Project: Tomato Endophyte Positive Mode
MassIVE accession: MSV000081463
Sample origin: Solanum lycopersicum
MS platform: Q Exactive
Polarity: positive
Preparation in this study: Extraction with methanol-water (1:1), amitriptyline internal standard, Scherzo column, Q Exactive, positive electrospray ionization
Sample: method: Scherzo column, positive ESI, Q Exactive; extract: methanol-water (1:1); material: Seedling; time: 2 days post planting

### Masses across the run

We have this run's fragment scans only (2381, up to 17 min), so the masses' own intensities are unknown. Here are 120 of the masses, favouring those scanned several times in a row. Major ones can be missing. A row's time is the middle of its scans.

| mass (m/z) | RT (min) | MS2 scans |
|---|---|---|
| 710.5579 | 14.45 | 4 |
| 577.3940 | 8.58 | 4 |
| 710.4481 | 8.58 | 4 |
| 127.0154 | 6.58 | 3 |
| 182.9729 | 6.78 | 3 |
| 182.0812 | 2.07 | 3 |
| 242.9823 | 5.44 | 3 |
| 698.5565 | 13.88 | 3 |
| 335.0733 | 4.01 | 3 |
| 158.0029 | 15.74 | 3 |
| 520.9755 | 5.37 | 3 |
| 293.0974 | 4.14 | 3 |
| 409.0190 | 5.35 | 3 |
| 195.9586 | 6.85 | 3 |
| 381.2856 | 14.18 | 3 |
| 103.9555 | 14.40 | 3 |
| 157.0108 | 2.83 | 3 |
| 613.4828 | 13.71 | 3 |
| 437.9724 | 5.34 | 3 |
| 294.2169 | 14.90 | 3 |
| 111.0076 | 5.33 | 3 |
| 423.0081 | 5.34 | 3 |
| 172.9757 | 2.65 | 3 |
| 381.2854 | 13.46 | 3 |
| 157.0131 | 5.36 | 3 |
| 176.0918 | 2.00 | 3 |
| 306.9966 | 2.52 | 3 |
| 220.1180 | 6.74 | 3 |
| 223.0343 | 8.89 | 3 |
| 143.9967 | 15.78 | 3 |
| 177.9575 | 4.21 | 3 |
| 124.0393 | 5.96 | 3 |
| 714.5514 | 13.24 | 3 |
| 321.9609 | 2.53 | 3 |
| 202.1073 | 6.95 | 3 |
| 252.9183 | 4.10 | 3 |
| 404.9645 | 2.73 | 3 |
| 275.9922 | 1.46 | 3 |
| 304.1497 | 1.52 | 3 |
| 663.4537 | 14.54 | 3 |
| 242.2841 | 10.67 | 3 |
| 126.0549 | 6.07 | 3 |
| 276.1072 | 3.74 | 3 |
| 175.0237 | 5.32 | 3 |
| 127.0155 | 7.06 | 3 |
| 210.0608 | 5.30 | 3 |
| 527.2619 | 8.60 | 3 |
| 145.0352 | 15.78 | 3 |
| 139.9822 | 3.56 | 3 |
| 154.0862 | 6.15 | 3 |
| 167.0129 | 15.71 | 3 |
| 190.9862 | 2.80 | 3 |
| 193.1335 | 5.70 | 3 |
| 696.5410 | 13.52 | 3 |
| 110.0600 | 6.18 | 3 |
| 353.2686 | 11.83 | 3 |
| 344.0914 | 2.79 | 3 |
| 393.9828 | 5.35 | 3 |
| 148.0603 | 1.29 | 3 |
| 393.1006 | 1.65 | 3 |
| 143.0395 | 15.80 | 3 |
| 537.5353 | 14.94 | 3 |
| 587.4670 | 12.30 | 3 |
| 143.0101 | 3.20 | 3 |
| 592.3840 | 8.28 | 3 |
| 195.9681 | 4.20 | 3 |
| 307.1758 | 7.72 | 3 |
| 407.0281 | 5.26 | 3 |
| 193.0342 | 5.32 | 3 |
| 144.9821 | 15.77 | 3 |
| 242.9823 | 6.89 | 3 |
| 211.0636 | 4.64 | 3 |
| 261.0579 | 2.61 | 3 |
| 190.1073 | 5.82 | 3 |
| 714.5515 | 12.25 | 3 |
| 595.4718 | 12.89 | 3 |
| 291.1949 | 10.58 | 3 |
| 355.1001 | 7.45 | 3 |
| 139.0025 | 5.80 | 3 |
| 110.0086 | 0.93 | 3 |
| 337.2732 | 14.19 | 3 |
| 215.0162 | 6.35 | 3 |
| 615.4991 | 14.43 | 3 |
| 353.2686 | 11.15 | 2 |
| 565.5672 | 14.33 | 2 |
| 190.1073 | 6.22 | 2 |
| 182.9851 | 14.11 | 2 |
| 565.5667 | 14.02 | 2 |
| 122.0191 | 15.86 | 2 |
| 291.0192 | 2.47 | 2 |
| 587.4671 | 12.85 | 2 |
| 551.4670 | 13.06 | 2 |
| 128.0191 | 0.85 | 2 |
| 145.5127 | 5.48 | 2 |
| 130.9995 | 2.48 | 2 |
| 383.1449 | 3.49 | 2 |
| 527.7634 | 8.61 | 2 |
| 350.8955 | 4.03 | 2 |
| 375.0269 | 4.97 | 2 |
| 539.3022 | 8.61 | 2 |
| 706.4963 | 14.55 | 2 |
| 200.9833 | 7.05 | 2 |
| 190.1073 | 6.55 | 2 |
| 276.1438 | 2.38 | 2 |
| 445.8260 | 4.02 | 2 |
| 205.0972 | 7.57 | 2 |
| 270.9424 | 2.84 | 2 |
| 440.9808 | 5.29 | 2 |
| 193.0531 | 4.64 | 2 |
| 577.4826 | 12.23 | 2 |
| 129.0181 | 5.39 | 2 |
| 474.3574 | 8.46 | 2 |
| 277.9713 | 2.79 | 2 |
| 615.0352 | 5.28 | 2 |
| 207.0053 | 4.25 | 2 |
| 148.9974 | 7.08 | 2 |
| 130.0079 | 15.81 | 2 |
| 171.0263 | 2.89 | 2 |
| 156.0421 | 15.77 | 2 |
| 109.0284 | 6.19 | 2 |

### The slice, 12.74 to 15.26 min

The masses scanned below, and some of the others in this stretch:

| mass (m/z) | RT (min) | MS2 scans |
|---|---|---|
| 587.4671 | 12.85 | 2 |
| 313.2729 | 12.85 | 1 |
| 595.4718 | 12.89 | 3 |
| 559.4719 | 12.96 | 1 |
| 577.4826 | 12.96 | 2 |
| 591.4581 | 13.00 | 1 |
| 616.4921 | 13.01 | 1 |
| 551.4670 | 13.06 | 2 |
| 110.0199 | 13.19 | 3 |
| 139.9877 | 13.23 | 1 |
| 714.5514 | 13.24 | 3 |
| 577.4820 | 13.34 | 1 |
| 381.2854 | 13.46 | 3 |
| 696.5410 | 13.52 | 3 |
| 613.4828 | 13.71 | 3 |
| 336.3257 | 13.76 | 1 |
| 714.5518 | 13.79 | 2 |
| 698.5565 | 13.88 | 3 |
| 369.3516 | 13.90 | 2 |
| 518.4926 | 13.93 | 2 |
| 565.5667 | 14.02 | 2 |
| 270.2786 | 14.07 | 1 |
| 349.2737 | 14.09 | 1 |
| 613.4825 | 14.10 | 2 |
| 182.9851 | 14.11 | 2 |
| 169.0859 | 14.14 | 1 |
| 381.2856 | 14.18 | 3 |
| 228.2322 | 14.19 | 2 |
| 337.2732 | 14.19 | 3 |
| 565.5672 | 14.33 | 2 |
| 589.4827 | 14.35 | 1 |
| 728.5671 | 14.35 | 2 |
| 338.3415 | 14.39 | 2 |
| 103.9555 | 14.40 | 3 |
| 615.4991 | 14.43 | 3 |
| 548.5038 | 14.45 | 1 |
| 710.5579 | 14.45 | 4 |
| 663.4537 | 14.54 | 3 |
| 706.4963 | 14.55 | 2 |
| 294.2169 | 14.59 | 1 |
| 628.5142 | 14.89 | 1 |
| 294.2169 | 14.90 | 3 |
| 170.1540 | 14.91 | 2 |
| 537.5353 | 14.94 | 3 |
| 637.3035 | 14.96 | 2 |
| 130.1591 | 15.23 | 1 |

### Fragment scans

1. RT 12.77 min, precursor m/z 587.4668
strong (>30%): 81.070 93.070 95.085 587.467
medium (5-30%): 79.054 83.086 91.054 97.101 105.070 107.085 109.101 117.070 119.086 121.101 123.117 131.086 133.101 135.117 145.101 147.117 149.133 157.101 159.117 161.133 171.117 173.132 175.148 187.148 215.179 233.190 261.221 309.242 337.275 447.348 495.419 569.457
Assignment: Ion C37H63O5+, likely [M+H]+ of C37H62O5; structure open. Estimated probability 0.88.
Annotated peaks: 79.054 = C6H7+ | 81.070 = C6H9+ | 83.086 = C6H11+ | 91.054 = C7H7+ | 93.070 = C7H9+ | 95.085 = C7H11+ | 97.101 = C7H13+ | 105.070 = C8H9+ | 107.085 = C8H11+ | 109.101 = C8H13+ | 117.070 = C9H9+ | 119.086 = C9H11+ | 121.101 = C9H13+ | 123.117 = C9H15+ | 131.086 = C10H11+ | 133.101 = C10H13+ | 135.117 = C10H15+ | 145.101 = C11H13+ | 147.117 = C11H15+ | 149.133 = C11H17+ | 157.101 = C12H13+ | 159.117 = C12H15+ | 161.133 = C12H17+ | 171.117 = C13H15+ | 173.132 = C13H17+ | 175.148 = C13H19+ | 187.148 = C14H19+ | 215.179 = C16H23+ | 233.190 = C16H25O+ | 261.221 = C18H29O+ | 309.242 = C19H33O3+ | 337.275 = C21H37O3+ | 447.348 = C28H47O4+ | 495.419 = C34H55O2+ (C3H8O3 lost) | 569.457 = C37H61O4+ (H2O lost) | 587.467 = C37H63O5+ precursor

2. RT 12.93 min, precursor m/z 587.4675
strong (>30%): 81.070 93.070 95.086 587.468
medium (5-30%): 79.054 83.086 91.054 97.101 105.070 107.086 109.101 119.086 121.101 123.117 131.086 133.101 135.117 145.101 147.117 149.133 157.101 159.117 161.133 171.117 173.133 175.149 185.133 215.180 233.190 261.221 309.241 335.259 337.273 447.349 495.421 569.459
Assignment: Tentative composition C37H63O5+.
Annotated peaks: 79.054 = C6H7+ | 81.070 = C6H9+ | 83.086 = C6H11+ | 91.054 = C7H7+ | 93.070 = C7H9+ | 95.086 = C7H11+ | 97.101 = C7H13+ | 105.070 = C8H9+ | 107.086 = C8H11+ | 109.101 = C8H13+ | 119.086 = C9H11+ | 121.101 = C9H13+ | 123.117 = C9H15+ | 131.086 = C10H11+ | 133.101 = C10H13+ | 135.117 = C10H15+ | 145.101 = C11H13+ | 147.117 = C11H15+ | 149.133 = C11H17+ | 157.101 = C12H13+ | 159.117 = C12H15+ | 161.133 = C12H17+ | 171.117 = C13H15+ | 173.133 = C13H17+ | 175.149 = C13H19+ | 185.133 = C14H17+ | 215.180 = C16H23+ | 233.190 = C16H25O+ | 261.221 = C18H29O+ | 309.241 = C19H33O3+ | 335.259 = C21H35O3+ | 337.273 = C21H37O3+ | 447.349 = C28H47O4+ | 495.421 = C34H55O2+ (C3H8O3 lost) | 569.459 = C37H61O4+ (H2O lost) | 587.468 = C37H63O5+ precursor

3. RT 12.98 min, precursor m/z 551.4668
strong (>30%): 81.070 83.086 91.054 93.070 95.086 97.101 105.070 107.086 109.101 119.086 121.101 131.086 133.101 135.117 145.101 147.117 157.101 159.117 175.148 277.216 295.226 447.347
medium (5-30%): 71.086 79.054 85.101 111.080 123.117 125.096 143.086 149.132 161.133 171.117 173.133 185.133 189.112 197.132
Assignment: Tentative composition C34H63O5+. Estimated probability 0.68.
Annotated peaks: 71.086 = C5H11+ | 79.054 = C6H7+ | 81.070 = C6H9+ | 83.086 = C6H11+ | 85.101 = C6H13+ | 91.054 = C7H7+ | 93.070 = C7H9+ | 95.086 = C7H11+ | 97.101 = C7H13+ | 105.070 = C8H9+ | 107.086 = C8H11+ | 109.101 = C8H13+ | 111.080 = C7H11O+ | 119.086 = C9H11+ | 121.101 = C9H13+ | 123.117 = C9H15+ | 125.096 = C8H13O+ | 131.086 = C10H11+ | 133.101 = C10H13+ | 135.117 = C10H15+ | 143.086 = C11H11+ | 145.101 = C11H13+ | 147.117 = C11H15+ | 149.132 = C11H17+ | 157.101 = C12H13+ | 159.117 = C12H15+ | 161.133 = C12H17+ | 171.117 = C13H15+ | 173.133 = C13H17+ | 175.148 = C13H19+ | 185.133 = C14H17+ | 189.112 = C9H17O4+ | 197.132 = C15H17+ | 277.216 = C18H29O2+ | 295.226 = C18H31O3+

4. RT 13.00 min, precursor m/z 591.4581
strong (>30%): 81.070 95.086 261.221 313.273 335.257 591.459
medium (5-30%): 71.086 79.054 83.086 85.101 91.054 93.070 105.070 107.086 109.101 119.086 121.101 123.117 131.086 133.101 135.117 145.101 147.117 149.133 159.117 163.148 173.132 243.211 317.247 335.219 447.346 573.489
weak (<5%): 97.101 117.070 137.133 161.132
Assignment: Fragments with one fitting formula: 173.132 C13H17+, 163.148 C12H19+, 161.132 C12H17+, 159.117 C12H15+, 149.133 C11H17+, 147.117 C11H15+, 145.101 C11H13+, 137.133 C10H17+, 135.117 C10H15+, 133.101 C10H13+, 131.086 C10H11+, 123.117 C9H15+, 121.101 C9H13+, 119.086 C9H11+, 117.070 C9H9+, 109.101 C8H13+, 107.086 C8H11+, 105.070 C8H9+, 97.101 C7H13+, 95.086 C7H11+, 93.070 C7H9+, 91.054 C7H7+, 85.101 C6H13+, 83.086 C6H11+, 81.070 C6H9+, 79.054 C6H7+, 71.086 C5H11+. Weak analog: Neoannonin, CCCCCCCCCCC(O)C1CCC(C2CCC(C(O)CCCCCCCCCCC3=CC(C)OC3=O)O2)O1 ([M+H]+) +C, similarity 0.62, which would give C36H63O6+.

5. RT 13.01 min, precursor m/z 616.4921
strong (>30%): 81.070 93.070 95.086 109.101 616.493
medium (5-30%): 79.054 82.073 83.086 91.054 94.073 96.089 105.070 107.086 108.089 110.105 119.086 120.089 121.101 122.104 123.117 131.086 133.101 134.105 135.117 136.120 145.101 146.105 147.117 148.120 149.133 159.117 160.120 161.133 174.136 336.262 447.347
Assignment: Fragments with one fitting formula: 161.133 C12H17+, 159.117 C12H15+, 149.133 C11H17+, 147.117 C11H15+, 145.101 C11H13+, 135.117 C10H15+, 133.101 C10H13+, 131.086 C10H11+, 123.117 C9H15+, 121.101 C9H13+, 119.086 C9H11+, 109.101 C8H13+, 107.086 C8H11+, 105.070 C8H9+, 95.086 C7H11+, 93.070 C7H9+, 91.054 C7H7+, 83.086 C6H11+, 81.070 C6H9+, 79.054 C6H7+. Commonly read as 91.054 (benzyl or tropylium), though other structures fit. Formula candidates: C38H66NO5+ 0.44.

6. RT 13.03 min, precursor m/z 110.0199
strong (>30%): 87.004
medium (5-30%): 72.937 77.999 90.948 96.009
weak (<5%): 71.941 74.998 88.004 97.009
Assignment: Reads as inorganic or metal-containing ion. Estimated probability 0.92.

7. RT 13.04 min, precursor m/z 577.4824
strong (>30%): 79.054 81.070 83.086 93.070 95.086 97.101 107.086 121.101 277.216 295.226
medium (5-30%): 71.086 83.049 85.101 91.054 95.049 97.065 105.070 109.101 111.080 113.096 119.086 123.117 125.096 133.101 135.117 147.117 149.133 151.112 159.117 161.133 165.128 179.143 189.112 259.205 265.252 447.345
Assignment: Ion formula C36H65O5+; adduct and structure open. Another ion of the same compound would help confirm this. Estimated probability 0.94.
Annotated peaks: 71.086 = C5H11+ | 79.054 = C6H7+ | 81.070 = C6H9+ | 83.049 = C5H7O+ | 83.086 = C6H11+ | 85.101 = C6H13+ | 91.054 = C7H7+ | 93.070 = C7H9+ | 95.049 = C6H7O+ | 95.086 = C7H11+ | 97.065 = C6H9O+ | 97.101 = C7H13+ | 105.070 = C8H9+ | 107.086 = C8H11+ | 109.101 = C8H13+ | 111.080 = C7H11O+ | 113.096 = C7H13O+ | 119.086 = C9H11+ | 121.101 = C9H13+ | 123.117 = C9H15+ | 125.096 = C8H13O+ | 133.101 = C10H13+ | 135.117 = C10H15+ | 147.117 = C11H15+ | 149.133 = C11H17+ | 151.112 = C10H15O+ | 159.117 = C12H15+ | 161.133 = C12H17+ | 165.128 = C11H17O+ | 179.143 = C12H19O+ | 189.112 = C9H17O4+ | 259.205 = C18H27O+ | 265.252 = C18H33O+ | 277.216 = C18H29O2+ | 295.226 = C18H31O3+ | 447.345 = C28H47O4+

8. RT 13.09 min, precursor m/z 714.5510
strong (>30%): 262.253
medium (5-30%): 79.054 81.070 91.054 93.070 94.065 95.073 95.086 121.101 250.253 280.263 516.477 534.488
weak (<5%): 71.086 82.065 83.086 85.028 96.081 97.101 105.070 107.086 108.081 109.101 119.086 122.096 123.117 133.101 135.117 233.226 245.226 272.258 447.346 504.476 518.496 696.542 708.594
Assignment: Tentatively the lipid HexCer 34:2;O3 (C40H75NO9, [M+H]+). Estimated probability 0.62.
Annotated peaks: 79.054 = C6H7+ | 81.070 = C6H9+ | 91.054 = C7H7+ | 93.070 = C7H9+ | 94.065 = C6H8N+ | 95.086 = C7H11+ | 96.081 = C6H10N+ | 107.086 = C8H11+ | 119.086 = C9H11+ | 121.101 = C9H13+ | 250.253 = C17H32N+ | 262.253 = C18H32N+ | 272.258 = C16H34NO2+ | 280.263 = C18H34NO+ | 516.477 = C34H62NO2+ | 518.496 = C34H64NO2+ | 534.488 = C34H64NO3+

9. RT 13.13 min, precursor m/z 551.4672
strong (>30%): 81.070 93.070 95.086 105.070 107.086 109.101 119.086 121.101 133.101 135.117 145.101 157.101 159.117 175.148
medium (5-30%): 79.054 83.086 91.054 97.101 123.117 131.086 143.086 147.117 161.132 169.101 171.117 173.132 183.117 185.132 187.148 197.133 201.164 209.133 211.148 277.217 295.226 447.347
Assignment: Tentative composition C34H63O5+. A better scan would help confirm this. Estimated probability 0.66.
Annotated peaks: 79.054 = C6H7+ | 81.070 = C6H9+ | 83.086 = C6H11+ | 91.054 = C7H7+ | 93.070 = C7H9+ | 95.086 = C7H11+ | 97.101 = C7H13+ | 105.070 = C8H9+ | 107.086 = C8H11+ | 109.101 = C8H13+ | 119.086 = C9H11+ | 121.101 = C9H13+ | 123.117 = C9H15+ | 131.086 = C10H11+ | 133.101 = C10H13+ | 135.117 = C10H15+ | 143.086 = C11H11+ | 145.101 = C11H13+ | 147.117 = C11H15+ | 157.101 = C12H13+ | 159.117 = C12H15+ | 161.132 = C12H17+ | 169.101 = C13H13+ | 171.117 = C13H15+ | 173.132 = C13H17+ | 175.148 = C13H19+ | 183.117 = C14H15+ | 185.132 = C14H17+ | 187.148 = C14H19+ | 197.133 = C15H17+ | 201.164 = C15H21+ | 209.133 = C16H17+ | 211.148 = C16H19+ | 277.217 = C18H29O2+ | 295.226 = C18H31O3+

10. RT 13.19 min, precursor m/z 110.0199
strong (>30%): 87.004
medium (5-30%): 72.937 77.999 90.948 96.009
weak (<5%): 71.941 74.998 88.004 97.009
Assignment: Reads as inorganic or metal-containing ion. Estimated probability 0.92.

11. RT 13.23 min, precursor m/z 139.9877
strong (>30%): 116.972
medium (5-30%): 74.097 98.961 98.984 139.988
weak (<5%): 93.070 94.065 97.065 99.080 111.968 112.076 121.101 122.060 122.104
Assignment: Reads as inorganic or metal-containing ion. Estimated probability 0.80.

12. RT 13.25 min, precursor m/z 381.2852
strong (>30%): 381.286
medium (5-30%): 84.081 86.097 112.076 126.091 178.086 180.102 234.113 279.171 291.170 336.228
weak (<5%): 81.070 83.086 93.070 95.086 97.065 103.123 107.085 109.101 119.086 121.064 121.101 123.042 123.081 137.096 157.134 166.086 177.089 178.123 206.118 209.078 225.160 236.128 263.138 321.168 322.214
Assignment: Precursor loses C2H7N to 336.228. Fragments with one fitting formula: 157.134 C8H17N2O+, 126.091 C7H12NO+, 123.081 C8H11O+, 121.101 C9H13+, 119.086 C9H11+, 109.101 C8H13+, 107.085 C8H11+, 103.123 C5H15N2+, 97.065 C6H9O+, 95.086 C7H11+, 93.070 C7H9+, 86.097 C5H12N+, 84.081 C5H10N+, 83.086 C6H11+, 81.070 C6H9+. Commonly read as 86.097 (leucine or isoleucine immonium), 84.081 (lysine or pipecolate immonium), though other structures fit. Formula candidates: C20H37N4O3+ 0.10.

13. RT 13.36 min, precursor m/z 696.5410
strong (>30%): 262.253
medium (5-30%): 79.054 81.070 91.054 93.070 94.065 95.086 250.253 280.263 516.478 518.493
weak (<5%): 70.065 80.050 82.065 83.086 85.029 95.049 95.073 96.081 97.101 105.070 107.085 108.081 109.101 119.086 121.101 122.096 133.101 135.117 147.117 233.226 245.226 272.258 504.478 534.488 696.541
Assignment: Tentatively the lipid HexCer 34:3;O2 (C40H73NO8, [M+H]+). Estimated probability 0.56.
Annotated peaks: 79.054 = C6H7+ | 81.070 = C6H9+ | 91.054 = C7H7+ | 93.070 = C7H9+ | 94.065 = C6H8N+ | 95.086 = C7H11+ | 96.081 = C6H10N+ | 119.086 = C9H11+ | 121.101 = C9H13+ | 245.226 = C18H29+ | 250.253 = C17H32N+ | 262.253 = C18H32N+ | 280.263 = C18H34NO+ | 516.478 = C34H62NO2+ | 518.493 = C34H64NO2+ | 696.541 = C40H74NO8+ precursor

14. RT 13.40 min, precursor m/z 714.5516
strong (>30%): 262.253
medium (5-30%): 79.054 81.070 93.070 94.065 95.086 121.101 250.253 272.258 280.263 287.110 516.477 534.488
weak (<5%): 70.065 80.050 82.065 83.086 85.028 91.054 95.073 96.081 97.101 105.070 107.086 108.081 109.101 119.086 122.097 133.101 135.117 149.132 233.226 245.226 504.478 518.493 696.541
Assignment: Tentatively the lipid HexCer 34:2;O3 (C40H75NO9, [M+H]+). Estimated probability 0.62.
Annotated peaks: 79.054 = C6H7+ | 81.070 = C6H9+ | 91.054 = C7H7+ | 93.070 = C7H9+ | 94.065 = C6H8N+ | 95.086 = C7H11+ | 96.081 = C6H10N+ | 119.086 = C9H11+ | 121.101 = C9H13+ | 245.226 = C18H29+ | 250.253 = C17H32N+ | 262.253 = C18H32N+ | 272.258 = C16H34NO2+ | 280.263 = C18H34NO+ | 516.477 = C34H62NO2+ | 534.488 = C34H64NO3+

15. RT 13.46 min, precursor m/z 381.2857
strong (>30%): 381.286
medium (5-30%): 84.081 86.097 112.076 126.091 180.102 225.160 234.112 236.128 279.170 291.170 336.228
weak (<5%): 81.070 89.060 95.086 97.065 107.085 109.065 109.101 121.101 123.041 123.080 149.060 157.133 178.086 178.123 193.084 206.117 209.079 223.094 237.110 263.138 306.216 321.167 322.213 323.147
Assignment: Precursor loses C2H7N to 336.228. Fragments with one fitting formula: 126.091 C7H12NO+, 121.101 C9H13+, 112.076 C6H10NO+, 109.101 C8H13+, 109.065 C7H9O+, 107.085 C8H11+, 97.065 C6H9O+, 95.086 C7H11+, 89.060 C4H9O2+, 86.097 C5H12N+, 84.081 C5H10N+, 81.070 C6H9+. Commonly read as 86.097 (leucine or isoleucine immonium), 84.081 (lysine or pipecolate immonium), though other structures fit. Formula candidates: C20H37N4O3+ 0.10.

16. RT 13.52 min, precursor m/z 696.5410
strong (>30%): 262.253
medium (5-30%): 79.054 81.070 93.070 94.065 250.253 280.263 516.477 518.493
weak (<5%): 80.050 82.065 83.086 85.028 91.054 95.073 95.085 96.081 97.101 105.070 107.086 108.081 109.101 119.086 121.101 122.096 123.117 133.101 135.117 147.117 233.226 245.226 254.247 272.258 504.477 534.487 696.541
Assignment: Tentatively the lipid HexCer 34:3;O2 (C40H73NO8, [M+H]+). Estimated probability 0.56.
Annotated peaks: 79.054 = C6H7+ | 81.070 = C6H9+ | 91.054 = C7H7+ | 93.070 = C7H9+ | 94.065 = C6H8N+ | 95.085 = C7H11+ | 119.086 = C9H11+ | 121.101 = C9H13+ | 245.226 = C18H29+ | 250.253 = C17H32N+ | 262.253 = C18H32N+ | 272.258 = C16H34NO2+ | 280.263 = C18H34NO+ | 516.477 = C34H62NO2+ | 518.493 = C34H64NO2+ | 696.541 = C40H74NO8+ precursor

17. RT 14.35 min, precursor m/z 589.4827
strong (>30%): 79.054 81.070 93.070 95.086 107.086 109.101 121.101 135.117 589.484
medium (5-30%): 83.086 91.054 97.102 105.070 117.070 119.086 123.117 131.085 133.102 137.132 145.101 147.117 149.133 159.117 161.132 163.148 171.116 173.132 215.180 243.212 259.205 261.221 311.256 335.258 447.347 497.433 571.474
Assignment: Ion formula C37H65O5+; adduct and structure open. Estimated probability 0.95.
Annotated peaks: 79.054 = C6H7+ | 81.070 = C6H9+ | 83.086 = C6H11+ | 91.054 = C7H7+ | 93.070 = C7H9+ | 95.086 = C7H11+ | 97.102 = C7H13+ | 105.070 = C8H9+ | 107.086 = C8H11+ | 109.101 = C8H13+ | 117.070 = C9H9+ | 119.086 = C9H11+ | 121.101 = C9H13+ | 123.117 = C9H15+ | 131.085 = C10H11+ | 133.102 = C10H13+ | 135.117 = C10H15+ | 137.132 = C10H17+ | 145.101 = C11H13+ | 147.117 = C11H15+ | 149.133 = C11H17+ | 159.117 = C12H15+ | 161.132 = C12H17+ | 163.148 = C12H19+ | 171.116 = C13H15+ | 173.132 = C13H17+ | 215.180 = C16H23+ | 243.212 = C18H27+ | 259.205 = C18H27O+ | 261.221 = C18H29O+ | 335.258 = C21H35O3+ | 447.347 = C28H47O4+ | 497.433 = C34H57O2+ (C3H8O3 lost) | 571.474 = C37H63O4+ (H2O lost) | 589.484 = C37H65O5+ precursor

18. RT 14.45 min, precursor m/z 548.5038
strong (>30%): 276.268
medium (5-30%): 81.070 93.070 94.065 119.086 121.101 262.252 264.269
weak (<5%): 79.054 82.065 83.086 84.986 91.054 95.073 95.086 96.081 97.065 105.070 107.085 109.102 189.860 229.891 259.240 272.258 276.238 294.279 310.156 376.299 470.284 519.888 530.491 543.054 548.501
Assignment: Ion C35H66NO3+, likely [M+H]+ of C35H65NO3; structure open. Estimated probability 0.93. Class: Sphingolipids.
Annotated peaks: 79.054 = C6H7+ | 81.070 = C6H9+ | 83.086 = C6H11+ | 91.054 = C7H7+ | 93.070 = C7H9+ | 94.065 = C6H8N+ | 95.086 = C7H11+ | 107.085 = C8H11+ | 119.086 = C9H11+ | 121.101 = C9H13+ | 262.252 = C18H32N+ | 264.269 = C18H34N+ | 276.268 = C19H34N+ | 294.279 = C19H36NO+ | 548.501 = C35H66NO3+ precursor

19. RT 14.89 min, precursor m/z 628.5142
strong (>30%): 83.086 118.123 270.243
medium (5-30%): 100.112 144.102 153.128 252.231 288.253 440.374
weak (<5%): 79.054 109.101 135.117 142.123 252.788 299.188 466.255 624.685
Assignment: Ion C36H70NO7+, likely [M+H]+ of C36H69NO7; structure open. Estimated probability 0.99.
Structure candidates for C36H69NO7 [M+H]+, most likely first: 0.16 CCCCCCCC(O)CC(=O)OC(CCCCCCC)CC(=O)OC(CCCCCCC)CC(=O)NC(CO)CC(C)C (in silico) | 0.84 other
Annotated peaks: 83.086 = C6H11+ | 100.112 = C6H14N+ | 118.123 = C6H16NO+ | 135.117 = C10H15+ | 144.102 = C7H14NO2+ | 153.128 = C10H17O+ | 252.231 = C16H30NO+ | 270.243 = C16H32NO2+ | 288.253 = C16H34NO3+ | 440.374 = C26H50NO4+

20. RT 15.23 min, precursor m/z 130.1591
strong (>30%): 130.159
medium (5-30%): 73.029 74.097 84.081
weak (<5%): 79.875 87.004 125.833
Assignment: Ion formula C8H20N+; adduct and structure open. Estimated probability 1.00.
Annotated peaks: 74.097 = C4H12N+ (C4H8 lost) | 130.159 = C8H20N+ precursor

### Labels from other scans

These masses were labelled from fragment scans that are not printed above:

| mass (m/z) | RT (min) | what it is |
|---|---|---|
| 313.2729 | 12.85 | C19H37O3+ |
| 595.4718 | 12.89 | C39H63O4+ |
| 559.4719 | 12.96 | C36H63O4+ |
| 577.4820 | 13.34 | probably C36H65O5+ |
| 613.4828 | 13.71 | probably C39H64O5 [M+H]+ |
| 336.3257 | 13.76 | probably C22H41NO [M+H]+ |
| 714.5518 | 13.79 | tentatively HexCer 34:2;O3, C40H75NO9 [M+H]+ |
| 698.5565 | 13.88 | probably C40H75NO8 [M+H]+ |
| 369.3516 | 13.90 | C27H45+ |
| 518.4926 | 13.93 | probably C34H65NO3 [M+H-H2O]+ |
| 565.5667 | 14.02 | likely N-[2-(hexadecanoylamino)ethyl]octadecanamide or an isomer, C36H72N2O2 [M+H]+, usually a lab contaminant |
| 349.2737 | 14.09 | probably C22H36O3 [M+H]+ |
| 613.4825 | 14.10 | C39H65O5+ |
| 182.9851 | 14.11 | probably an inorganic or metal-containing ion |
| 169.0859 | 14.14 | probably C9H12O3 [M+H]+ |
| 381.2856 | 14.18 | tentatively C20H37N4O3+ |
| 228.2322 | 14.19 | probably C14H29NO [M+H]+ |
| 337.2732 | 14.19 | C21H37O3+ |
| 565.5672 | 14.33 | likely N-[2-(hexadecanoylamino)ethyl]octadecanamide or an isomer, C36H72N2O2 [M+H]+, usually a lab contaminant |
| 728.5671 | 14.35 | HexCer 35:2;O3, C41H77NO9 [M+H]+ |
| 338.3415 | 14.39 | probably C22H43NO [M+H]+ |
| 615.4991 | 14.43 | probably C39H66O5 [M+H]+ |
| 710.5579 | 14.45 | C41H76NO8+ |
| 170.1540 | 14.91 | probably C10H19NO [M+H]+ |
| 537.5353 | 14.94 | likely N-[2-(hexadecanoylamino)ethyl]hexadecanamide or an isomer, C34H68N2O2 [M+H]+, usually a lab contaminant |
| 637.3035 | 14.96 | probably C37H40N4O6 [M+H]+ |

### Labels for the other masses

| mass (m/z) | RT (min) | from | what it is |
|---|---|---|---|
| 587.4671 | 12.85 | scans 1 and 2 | probably C37H62O5 [M+H]+ |
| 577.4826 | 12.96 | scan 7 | probably C36H65O5+ |
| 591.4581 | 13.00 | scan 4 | no label |
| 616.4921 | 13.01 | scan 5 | no label |
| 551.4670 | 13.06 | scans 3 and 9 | tentatively C34H63O5+ |
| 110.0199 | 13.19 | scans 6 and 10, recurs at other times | probably an inorganic or metal-containing ion (perhaps background, or a peak's tail) |
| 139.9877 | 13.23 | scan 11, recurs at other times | probably an inorganic or metal-containing ion (perhaps background, or a peak's tail) |
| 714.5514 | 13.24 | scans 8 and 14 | tentatively HexCer 34:2;O3, C40H75NO9 [M+H]+ |
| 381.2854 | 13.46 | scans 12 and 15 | no label |
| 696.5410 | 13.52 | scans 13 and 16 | tentatively HexCer 34:3;O2, C40H73NO8 [M+H]+ |
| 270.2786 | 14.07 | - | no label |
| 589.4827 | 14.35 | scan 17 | C37H65O5+ |
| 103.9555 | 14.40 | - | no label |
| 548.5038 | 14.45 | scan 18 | probably C35H65NO3 [M+H]+ |
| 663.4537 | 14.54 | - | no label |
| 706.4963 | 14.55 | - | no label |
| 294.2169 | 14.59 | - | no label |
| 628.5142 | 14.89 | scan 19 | probably C36H69NO7 [M+H]+ |
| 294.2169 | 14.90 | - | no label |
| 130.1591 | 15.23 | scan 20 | C8H20N+ |